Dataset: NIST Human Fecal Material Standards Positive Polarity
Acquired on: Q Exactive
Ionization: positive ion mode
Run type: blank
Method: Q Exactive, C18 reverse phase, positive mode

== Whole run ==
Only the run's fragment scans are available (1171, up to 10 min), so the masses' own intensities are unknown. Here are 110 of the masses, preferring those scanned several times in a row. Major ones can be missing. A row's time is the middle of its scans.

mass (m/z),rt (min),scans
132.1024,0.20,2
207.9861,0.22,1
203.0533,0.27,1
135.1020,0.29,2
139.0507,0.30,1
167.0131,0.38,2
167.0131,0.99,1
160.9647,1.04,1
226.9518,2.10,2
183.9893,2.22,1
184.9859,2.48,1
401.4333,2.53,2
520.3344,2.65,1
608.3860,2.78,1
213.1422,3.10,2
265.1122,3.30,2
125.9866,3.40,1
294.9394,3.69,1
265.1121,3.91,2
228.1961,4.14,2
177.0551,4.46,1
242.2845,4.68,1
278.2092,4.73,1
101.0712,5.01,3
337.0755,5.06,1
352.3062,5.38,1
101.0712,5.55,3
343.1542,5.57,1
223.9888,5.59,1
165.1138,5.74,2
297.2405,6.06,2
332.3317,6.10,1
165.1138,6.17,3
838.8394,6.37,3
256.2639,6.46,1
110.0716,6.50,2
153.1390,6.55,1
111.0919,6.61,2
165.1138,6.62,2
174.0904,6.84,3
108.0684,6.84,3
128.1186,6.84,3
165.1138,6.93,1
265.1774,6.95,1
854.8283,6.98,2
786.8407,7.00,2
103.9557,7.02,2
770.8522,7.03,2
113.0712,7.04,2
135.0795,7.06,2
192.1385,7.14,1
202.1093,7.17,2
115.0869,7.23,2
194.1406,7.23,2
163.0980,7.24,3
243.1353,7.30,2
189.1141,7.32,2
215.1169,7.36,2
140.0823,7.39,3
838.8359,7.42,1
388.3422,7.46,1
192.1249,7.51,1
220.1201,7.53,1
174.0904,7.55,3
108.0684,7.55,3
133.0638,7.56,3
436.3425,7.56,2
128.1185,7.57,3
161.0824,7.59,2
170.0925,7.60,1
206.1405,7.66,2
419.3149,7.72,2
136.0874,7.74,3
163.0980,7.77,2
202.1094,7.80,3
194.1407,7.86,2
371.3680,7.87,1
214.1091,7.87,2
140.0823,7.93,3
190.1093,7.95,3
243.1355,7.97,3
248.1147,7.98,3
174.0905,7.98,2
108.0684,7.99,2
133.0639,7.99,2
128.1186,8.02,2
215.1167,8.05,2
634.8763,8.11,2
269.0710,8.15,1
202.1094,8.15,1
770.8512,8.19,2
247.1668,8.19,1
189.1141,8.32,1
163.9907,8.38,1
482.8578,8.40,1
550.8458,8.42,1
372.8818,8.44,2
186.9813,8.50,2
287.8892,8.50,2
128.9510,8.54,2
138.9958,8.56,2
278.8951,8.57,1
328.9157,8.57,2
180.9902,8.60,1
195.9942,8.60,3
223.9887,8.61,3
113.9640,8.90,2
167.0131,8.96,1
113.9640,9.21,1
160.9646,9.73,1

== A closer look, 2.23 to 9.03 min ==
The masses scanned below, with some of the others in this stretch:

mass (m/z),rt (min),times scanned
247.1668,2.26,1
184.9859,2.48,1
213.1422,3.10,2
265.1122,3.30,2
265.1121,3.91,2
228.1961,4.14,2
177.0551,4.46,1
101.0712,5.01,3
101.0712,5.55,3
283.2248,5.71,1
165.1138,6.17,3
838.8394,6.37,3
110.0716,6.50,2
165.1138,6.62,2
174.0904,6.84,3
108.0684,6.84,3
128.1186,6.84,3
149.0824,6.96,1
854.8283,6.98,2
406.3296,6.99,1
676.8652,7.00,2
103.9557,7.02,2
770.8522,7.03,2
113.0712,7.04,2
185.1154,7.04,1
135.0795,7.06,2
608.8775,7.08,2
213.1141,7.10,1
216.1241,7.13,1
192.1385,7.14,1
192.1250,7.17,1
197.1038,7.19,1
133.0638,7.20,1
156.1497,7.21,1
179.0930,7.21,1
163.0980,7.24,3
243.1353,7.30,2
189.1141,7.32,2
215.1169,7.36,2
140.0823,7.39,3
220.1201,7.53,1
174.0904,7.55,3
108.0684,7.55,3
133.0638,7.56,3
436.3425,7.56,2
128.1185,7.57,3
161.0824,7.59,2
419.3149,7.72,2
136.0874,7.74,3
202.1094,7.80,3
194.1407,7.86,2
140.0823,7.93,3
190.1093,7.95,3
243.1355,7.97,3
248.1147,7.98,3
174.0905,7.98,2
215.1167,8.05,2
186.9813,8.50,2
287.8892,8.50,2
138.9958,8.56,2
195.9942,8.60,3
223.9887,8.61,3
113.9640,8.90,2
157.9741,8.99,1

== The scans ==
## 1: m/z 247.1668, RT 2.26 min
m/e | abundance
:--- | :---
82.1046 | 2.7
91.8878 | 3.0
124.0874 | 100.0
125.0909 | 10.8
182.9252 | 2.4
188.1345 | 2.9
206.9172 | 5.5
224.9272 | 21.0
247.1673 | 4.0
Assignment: Ion formula C11H23N2O4+; adduct and structure open. (p = 0.93) Likely class: Carboxylic acids and derivatives. This scan alone may not settle the call.

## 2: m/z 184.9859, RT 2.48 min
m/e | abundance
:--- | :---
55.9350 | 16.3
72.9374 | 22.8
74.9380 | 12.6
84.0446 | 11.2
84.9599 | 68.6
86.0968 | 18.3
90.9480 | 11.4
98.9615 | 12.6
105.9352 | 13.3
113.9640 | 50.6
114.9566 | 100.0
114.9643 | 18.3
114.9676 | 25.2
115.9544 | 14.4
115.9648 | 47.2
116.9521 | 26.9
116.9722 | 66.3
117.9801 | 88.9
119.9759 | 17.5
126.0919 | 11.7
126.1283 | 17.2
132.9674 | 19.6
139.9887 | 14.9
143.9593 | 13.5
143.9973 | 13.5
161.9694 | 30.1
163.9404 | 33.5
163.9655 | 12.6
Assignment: Likely inorganic or metal-containing ion. (p = 0.80)

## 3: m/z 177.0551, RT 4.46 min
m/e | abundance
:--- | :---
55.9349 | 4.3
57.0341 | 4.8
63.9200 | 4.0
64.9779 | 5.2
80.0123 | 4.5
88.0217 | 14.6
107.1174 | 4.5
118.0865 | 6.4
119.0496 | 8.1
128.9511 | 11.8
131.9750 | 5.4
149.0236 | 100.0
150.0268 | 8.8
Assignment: [M+H-H2O]+ of C10H10O4; best candidate, uncertain: Monoethyl phthalate, CCOC(=O)c1ccccc1C(=O)O. (p = 0.59).
Possible structures for C10H10O4 [M+H-H2O]+ (probability):
- Monoethyl phthalate, CCOC(=O)c1ccccc1C(=O)O (59%)
- none of these (41%)
Annotated peaks:
- 57.0341 C3H5O+ loss of C7H4O2
- 119.0496 C8H7O+ loss of C2H2O2
- 149.0236 C8H5O3+ loss of C2H4

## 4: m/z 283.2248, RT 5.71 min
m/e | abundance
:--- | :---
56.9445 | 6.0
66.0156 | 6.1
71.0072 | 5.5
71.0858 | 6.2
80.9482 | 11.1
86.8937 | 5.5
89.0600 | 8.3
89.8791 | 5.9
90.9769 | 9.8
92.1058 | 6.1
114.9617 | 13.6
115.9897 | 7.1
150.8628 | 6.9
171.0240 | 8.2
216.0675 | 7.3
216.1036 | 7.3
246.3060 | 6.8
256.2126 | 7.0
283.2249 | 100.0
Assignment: Ion formula C15H32NaO3+; adduct and structure open. This ion alone may not settle the call.

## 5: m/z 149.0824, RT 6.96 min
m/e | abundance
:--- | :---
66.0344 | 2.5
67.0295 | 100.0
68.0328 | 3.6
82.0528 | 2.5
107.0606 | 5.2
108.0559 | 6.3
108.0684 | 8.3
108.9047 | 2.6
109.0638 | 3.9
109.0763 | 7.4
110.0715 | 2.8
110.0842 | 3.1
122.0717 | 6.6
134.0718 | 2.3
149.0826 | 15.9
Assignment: C7H9N4+; most likely C7H8N4 as [M+H]+. No structure assigned. (p = 0.80).
Possible structures for C7H8N4 [M+H]+ (probability):
- (2,6-dimethylpyrimidin-4-yl)cyanamide, Cc1cc(NC#N)nc(C)n1 (40%)
- (4,6-Dimethylpyrimidin-2-yl)cyanamide, Cc1cc(C)nc(NC#N)n1 (14%)
- 5,7-dimethyl-[1,2,4]triazolo[1,5-a]pyrimidine, Cc1cc(C)n2ncnc2n1 (10%)
- none of these (36%)
Annotated peaks:
- 67.0295 C3H3N2+ loss of C4H6N2
- 107.0606 C6H7N2+ loss of CH2N2
- 108.0559 C5H6N3+ loss of C2H3N
- 109.0763 C6H9N2+ loss of CN2
- 122.0717 C6H8N3+ loss of HCN
- 149.0826 C7H9N4+ precursor

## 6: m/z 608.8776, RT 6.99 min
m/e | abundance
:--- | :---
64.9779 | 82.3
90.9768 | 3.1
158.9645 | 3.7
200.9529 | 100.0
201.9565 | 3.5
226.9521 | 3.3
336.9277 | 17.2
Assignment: Likely inorganic or metal-containing ion. (p = 0.80)

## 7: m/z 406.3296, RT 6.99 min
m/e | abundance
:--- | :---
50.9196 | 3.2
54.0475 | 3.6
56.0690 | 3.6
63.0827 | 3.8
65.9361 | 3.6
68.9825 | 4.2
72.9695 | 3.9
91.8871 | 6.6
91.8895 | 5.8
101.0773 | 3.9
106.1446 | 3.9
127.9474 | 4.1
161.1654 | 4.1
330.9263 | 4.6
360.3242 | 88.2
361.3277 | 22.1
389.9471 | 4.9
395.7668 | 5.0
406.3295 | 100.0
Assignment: Ion formula C23H45NNaO3+; adduct and structure open. This scan alone may not settle the call. (p = 0.95).
Possible structures for C23H45NO3 [M+Na]+ (probability):
- Serinolamide A, CCCCCCCCCCCCCC=CCCC(=O)N(C)C(CO)COC (18%)
- 11-(dodecanoylamino)undecanoic acid, CCCCCCCCCCCC(=O)NCCCCCCCCCCC(=O)O (4%)
- none of these (78%)
Annotated peaks:
- 360.3242 C22H43NNaO+ loss of CH2O2
- 406.3295 C23H45NNaO3+ precursor

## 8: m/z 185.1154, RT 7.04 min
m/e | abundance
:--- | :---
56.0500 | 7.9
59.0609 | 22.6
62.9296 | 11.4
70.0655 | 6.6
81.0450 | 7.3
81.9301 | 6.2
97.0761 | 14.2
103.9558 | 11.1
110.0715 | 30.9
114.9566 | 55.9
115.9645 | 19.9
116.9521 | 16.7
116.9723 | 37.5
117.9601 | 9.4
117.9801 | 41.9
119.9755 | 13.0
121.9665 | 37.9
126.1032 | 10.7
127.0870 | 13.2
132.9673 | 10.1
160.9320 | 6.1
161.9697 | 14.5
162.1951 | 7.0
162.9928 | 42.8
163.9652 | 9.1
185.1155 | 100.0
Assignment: Unassigned.

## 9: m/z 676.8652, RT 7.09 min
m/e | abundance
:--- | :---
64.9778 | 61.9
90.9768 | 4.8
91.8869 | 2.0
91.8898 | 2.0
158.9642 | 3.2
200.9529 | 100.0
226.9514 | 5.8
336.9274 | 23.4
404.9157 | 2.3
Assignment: Likely inorganic or metal-containing ion. (p = 0.80)

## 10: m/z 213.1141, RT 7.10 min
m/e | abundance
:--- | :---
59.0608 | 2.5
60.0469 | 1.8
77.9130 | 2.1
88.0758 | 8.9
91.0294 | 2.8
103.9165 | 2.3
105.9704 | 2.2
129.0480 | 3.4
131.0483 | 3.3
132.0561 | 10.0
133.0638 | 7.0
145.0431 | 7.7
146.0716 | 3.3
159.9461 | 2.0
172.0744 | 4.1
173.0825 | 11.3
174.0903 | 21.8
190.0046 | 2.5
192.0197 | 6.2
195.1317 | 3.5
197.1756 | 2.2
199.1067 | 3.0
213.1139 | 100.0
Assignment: Best ion formula, uncertain: C12H13N4+. This ion alone may not settle the call. (p = 0.63).
Annotated peaks:
- 59.0608 C2H7N2+ loss of C10H6N2
- 91.0294 C5H3N2+ loss of C7H10N2
- 131.0483 C7H5N3+•
- 132.0561 C7H6N3+ loss of C5H7N
- 133.0638 C7H7N3+•
- 146.0716 C8H8N3+ loss of C4H5N
- 172.0744 C9H8N4+•
- 173.0825 C9H9N4+ loss of C3H4
- 174.0903 C9H10N4+•
- 213.1139 C12H13N4+ precursor

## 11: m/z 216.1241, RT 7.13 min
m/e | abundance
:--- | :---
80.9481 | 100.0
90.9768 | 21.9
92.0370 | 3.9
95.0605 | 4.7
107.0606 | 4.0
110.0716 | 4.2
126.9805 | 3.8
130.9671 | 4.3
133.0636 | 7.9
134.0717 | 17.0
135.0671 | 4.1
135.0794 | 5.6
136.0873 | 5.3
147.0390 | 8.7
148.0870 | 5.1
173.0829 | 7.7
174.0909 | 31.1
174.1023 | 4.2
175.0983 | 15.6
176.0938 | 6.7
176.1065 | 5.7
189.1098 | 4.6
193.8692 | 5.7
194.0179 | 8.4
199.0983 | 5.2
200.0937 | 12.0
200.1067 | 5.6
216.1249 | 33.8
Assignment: Best ion formula, uncertain: C9H15N5Na+. This ion alone may not settle the call. Much of the strong signal is not assigned to this ion.

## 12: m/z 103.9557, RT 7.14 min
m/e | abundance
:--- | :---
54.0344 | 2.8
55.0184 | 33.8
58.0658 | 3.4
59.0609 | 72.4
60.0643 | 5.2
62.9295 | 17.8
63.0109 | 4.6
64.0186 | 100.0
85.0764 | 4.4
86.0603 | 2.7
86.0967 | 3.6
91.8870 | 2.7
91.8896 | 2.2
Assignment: Not annotated.

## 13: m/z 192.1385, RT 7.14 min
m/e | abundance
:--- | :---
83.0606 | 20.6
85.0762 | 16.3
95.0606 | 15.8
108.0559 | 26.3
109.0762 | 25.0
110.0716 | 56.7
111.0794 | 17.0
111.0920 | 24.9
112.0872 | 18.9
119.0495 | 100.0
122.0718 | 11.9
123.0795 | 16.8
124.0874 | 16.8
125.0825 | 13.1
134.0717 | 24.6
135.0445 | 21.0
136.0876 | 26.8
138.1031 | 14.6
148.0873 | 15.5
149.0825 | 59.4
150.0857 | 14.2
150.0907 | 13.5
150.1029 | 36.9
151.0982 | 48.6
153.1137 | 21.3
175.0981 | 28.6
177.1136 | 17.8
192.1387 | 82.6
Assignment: [M+H]+ of C12H17NO; best candidate, uncertain: DEET, CCN(CC)C(=O)c1cccc(C)c1.

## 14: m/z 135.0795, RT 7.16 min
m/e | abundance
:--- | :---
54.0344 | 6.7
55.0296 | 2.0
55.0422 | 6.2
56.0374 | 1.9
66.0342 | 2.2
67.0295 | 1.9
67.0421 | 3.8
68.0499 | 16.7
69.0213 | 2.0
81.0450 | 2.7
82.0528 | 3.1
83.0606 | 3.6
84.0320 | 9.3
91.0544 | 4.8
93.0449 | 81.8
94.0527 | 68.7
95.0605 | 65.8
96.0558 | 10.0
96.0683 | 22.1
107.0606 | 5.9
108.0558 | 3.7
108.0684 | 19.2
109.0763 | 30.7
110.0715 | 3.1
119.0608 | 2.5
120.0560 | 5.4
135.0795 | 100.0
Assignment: Neutral losses: HCN to 108.0684. Low-mass fragments fit 95.0605 C5H7N2+, 93.0449 C5H5N2+, 91.0544 C7H7+, 68.0499 C4H6N+.

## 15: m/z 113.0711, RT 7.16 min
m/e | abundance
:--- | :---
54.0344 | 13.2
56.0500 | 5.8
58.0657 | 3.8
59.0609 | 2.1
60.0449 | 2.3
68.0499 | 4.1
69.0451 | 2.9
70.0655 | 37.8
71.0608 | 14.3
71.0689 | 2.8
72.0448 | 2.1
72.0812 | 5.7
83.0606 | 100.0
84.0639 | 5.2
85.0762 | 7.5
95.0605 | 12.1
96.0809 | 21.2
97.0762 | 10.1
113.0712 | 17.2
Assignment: C5H9N2O+; most likely C5H8N2O as [M+H]+. No structure assigned. (p = 0.77).
Annotated peaks:
- 54.0344 C3H4N+ loss of C2H5NO
- 56.0500 C3H6N+ loss of C2H3NO
- 68.0499 C4H6N+ loss of CH3NO
- 70.0655 C4H8N+ loss of HNCO
- 71.0608 C3H7N2+ loss of C2H2O
- 83.0606 C4H7N2+ loss of CH2O
- 85.0762 C4H9N2+ loss of CO
- 95.0605 C5H7N2+ loss of H2O
- 113.0712 C5H9N2O+ precursor

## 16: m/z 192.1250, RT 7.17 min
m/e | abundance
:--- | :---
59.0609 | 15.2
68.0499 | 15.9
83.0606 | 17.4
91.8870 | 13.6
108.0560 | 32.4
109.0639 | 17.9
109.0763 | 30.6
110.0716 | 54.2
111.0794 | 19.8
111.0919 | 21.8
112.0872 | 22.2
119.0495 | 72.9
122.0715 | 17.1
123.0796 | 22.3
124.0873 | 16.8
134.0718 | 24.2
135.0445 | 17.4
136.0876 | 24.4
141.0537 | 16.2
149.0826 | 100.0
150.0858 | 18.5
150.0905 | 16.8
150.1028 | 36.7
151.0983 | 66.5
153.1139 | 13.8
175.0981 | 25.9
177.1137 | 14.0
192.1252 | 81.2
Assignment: Best ion formula, uncertain: C9H14N5+. (p = 0.88).
Annotated peaks:
- 59.0609 C2H7N2+ loss of C7H7N3
- 68.0499 C4H6N+ loss of C5H8N4
- 83.0606 C4H7N2+ loss of C5H7N3
- 108.0560 C5H6N3+ loss of C4H8N2
- 109.0639 C5H7N3+•
- 109.0763 C6H9N2+ loss of C3H5N3
- 110.0716 C5H8N3+ loss of C4H6N2
- 111.0919 C6H11N2+ loss of C3H3N3
- 112.0872 C5H10N3+ loss of C4H4N2
- 122.0715 C6H8N3+ loss of C3H6N2
- 123.0796 C6H9N3+•
- 124.0873 C6H10N3+ loss of C3H4N2
- 134.0718 C7H8N3+ loss of C2H6N2
- 136.0876 C7H10N3+ loss of C2H4N2
- 149.0826 C7H9N4+ loss of C2H5N
- 150.0905 C7H10N4+•
- 150.1028 C8H12N3+ loss of CH2N2
- 151.0983 C7H11N4+ loss of C2H3N
- 153.1139 C7H13N4+ loss of C2HN
- 175.0981 C9H11N4+ loss of NH3
- 192.1252 C9H14N5+ precursor

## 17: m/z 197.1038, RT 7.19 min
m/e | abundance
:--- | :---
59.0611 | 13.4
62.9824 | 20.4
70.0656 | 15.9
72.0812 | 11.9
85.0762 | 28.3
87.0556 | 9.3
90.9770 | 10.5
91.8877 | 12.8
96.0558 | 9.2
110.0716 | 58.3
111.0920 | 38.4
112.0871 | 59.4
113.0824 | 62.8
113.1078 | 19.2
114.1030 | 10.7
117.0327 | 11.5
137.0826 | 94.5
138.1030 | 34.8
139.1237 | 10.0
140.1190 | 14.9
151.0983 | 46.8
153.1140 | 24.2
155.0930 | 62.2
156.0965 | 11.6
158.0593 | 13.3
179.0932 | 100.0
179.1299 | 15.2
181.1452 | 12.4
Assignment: C8H13N4O2+; most likely C8H12N4O2 as [M+H]+. No structure assigned. (p = 0.85).
Annotated peaks:
- 59.0611 C2H7N2+ loss of C6H6N2O2
- 70.0656 C4H8N+ loss of C4H5N3O2
- 72.0812 C4H10N+ loss of C4H3N3O2
- 85.0762 C4H9N2+ loss of C4H4N2O2
- 87.0556 C3H7N2O+ loss of C5H6N2O
- 96.0558 C4H6N3+ loss of C4H7NO2
- 110.0716 C5H8N3+ loss of C3H5NO2
- 111.0920 C6H11N2+ loss of C2H2N2O2
- 112.0871 C5H10N3+ loss of C3H3NO2
- 113.0824 C4H9N4+ loss of C4H4O2
- 113.1078 C6H13N2+ loss of C2N2O2
- 114.1030 C5H12N3+ loss of C3HNO2
- 137.0826 C6H9N4+ loss of C2H4O2
- 138.1030 C7H12N3+ loss of CHNO2
- 151.0983 C7H11N4+ loss of CH2O2
- 153.1140 C7H13N4+ loss of CO2
- 155.0930 C6H11N4O+ loss of C2H2O
- 179.0932 C8H11N4O+ loss of H2O

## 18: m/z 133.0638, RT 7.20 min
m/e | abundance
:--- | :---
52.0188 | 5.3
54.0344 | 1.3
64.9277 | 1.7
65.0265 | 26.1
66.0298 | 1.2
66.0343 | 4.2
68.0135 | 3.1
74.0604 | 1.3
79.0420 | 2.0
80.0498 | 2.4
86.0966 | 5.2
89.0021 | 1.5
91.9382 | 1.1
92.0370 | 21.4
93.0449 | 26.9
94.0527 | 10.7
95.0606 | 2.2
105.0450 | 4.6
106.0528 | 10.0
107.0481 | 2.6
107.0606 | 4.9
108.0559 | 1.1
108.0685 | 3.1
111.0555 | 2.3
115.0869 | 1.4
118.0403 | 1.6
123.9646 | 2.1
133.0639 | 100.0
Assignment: Neutral losses: HCN to 106.0528. Low-mass fragments fit 93.0449 C5H5N2+, 86.0966 C5H12N+, 66.0343 C4H4N+. Often a marker: 86.0966 (leucine or isoleucine immonium); isomers are possible.

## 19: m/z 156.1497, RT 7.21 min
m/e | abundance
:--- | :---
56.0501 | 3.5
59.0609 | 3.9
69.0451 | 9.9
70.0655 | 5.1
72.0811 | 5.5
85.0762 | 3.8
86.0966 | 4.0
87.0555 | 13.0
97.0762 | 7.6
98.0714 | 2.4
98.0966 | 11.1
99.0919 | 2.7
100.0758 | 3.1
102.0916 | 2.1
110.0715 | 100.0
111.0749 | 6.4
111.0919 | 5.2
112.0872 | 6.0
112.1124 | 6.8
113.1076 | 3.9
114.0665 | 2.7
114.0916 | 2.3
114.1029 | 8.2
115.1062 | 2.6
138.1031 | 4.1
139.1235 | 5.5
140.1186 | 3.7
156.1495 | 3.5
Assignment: Best ion formula, uncertain: C8H18N3+. Much of the strong signal is not assigned to this ion.

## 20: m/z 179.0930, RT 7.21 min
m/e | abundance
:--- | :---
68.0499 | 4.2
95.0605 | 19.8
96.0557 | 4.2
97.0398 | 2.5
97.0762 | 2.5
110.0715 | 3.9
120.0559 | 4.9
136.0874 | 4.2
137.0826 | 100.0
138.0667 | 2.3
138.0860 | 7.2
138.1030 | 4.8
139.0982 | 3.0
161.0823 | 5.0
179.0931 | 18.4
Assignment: C8H11N4O+; most likely C8H10N4O as [M+H]+. No structure assigned. (p = 0.84).
Annotated peaks:
- 68.0499 C4H6N+ loss of C4H5N3O
- 95.0605 C5H7N2+ loss of C3H4N2O
- 96.0557 C4H6N3+ loss of C4H5NO
- 120.0559 C6H6N3+ loss of C2H5NO
- 136.0874 C7H10N3+ loss of HNCO
- 137.0826 C6H9N4+ loss of C2H2O
- 161.0823 C8H9N4+ loss of H2O
- 179.0931 C8H11N4O+ precursor

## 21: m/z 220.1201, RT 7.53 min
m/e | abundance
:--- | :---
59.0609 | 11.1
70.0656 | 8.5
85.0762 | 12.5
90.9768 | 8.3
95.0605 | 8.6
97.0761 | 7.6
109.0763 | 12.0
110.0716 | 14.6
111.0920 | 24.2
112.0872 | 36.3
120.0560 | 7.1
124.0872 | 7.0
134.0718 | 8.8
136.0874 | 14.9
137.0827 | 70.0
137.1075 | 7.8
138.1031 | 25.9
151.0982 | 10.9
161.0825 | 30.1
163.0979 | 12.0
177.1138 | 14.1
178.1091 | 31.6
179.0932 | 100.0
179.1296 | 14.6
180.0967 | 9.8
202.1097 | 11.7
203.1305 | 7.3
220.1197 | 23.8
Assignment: Best ion formula, uncertain: C10H14N5O+. (p = 0.69).
Annotated peaks:
- 59.0609 C2H7N2+ loss of C8H7N3O
- 70.0656 C4H8N+ loss of C6H6N4O
- 85.0762 C4H9N2+ loss of C6H5N3O
- 95.0605 C5H7N2+ loss of C5H7N3O
- 97.0761 C5H9N2+ loss of C5H5N3O
- 109.0763 C6H9N2+ loss of C4H5N3O
- 110.0716 C5H8N3+ loss of C5H6N2O
- 111.0920 C6H11N2+ loss of C4H3N3O
- 112.0872 C5H10N3+ loss of C5H4N2O
- 120.0560 C6H6N3+ loss of C4H8N2O
- 124.0872 C6H10N3+ loss of C4H4N2O
- 134.0718 C7H8N3+ loss of C3H6N2O
- 136.0874 C7H10N3+ loss of C3H4N2O
- 137.0827 C6H9N4+ loss of C4H5NO
- 137.1075 C8H13N2+ loss of C2HN3O
- 138.1031 C7H12N3+ loss of C3H2N2O
- 151.0982 C7H11N4+ loss of C3H3NO
- 161.0825 C8H9N4+ loss of C2H5NO
- 163.0979 C8H11N4+ loss of C2H3NO
- 178.1091 C8H12N5+ loss of C2H2O
- 179.0932 C8H11N4O+ loss of C2H3N
- 202.1097 C10H12N5+ loss of H2O
- 220.1197 C10H14N5O+ precursor

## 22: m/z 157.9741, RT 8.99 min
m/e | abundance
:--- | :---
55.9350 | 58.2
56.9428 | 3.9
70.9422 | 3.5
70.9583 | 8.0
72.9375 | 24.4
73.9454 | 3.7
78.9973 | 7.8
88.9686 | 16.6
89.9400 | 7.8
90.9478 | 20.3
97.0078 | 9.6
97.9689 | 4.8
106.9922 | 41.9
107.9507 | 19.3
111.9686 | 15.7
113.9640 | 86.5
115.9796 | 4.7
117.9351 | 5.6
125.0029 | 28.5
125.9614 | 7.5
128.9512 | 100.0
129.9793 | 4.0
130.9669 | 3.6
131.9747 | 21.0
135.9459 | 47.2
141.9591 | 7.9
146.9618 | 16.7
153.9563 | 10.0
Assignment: Likely inorganic or metal-containing ion. (p = 0.80)

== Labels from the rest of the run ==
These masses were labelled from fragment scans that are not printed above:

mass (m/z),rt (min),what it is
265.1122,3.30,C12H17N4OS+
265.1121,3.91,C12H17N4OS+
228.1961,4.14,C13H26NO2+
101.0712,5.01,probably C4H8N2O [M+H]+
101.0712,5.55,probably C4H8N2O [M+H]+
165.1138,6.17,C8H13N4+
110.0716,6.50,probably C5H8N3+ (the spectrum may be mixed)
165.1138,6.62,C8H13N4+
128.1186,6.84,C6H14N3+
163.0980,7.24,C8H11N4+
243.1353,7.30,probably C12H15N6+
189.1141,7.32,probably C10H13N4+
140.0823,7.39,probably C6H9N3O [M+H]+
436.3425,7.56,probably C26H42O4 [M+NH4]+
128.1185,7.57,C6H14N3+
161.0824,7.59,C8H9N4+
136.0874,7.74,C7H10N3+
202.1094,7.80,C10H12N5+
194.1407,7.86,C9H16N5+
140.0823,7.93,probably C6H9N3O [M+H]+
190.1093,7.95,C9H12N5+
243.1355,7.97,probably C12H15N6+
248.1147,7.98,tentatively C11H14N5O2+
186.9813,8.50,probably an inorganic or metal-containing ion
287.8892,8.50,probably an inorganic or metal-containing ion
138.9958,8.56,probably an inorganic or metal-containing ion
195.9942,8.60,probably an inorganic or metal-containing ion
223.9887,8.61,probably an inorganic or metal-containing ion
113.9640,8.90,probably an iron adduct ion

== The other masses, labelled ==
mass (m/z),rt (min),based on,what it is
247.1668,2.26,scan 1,probably C11H23N2O4+
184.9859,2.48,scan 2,probably an inorganic or metal-containing ion
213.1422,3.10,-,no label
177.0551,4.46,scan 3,"tentatively Monoethyl phthalate, C10H10O4 [M+H-H2O]+, usually a lab contaminant"
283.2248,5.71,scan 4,probably C15H32NaO3+
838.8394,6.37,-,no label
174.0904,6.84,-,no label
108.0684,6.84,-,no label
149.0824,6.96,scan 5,probably C7H8N4 [M+H]+
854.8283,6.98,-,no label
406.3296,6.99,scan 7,probably C23H45NNaO3+
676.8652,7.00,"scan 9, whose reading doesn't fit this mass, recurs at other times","no label (perhaps background, or a peak's tail)"
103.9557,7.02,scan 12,no label
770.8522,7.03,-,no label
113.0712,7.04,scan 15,probably C5H8N2O [M+H]+
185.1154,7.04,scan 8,no label
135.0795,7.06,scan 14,no label
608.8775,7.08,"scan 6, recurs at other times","probably an inorganic or metal-containing ion (perhaps background, or a peak's tail)"
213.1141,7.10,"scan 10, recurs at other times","tentatively C12H13N4+ (perhaps background, or a peak's tail)"
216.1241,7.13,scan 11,tentatively C9H15N5Na+ (the spectrum may be mixed)
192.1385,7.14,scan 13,"tentatively DEET, C12H17NO [M+H]+"
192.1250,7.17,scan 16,tentatively C9H14N5+
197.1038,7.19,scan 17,probably C8H12N4O2 [M+H]+
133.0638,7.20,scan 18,no label
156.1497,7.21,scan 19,tentatively C8H18N3+ (the spectrum may be mixed)
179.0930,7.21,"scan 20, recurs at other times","probably C8H10N4O [M+H]+ (perhaps background, or a peak's tail)"
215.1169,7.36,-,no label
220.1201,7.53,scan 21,tentatively C10H14N5O+
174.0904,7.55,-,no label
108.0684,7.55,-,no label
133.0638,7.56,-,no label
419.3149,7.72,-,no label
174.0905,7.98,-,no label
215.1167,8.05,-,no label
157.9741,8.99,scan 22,probably an inorganic or metal-containing ion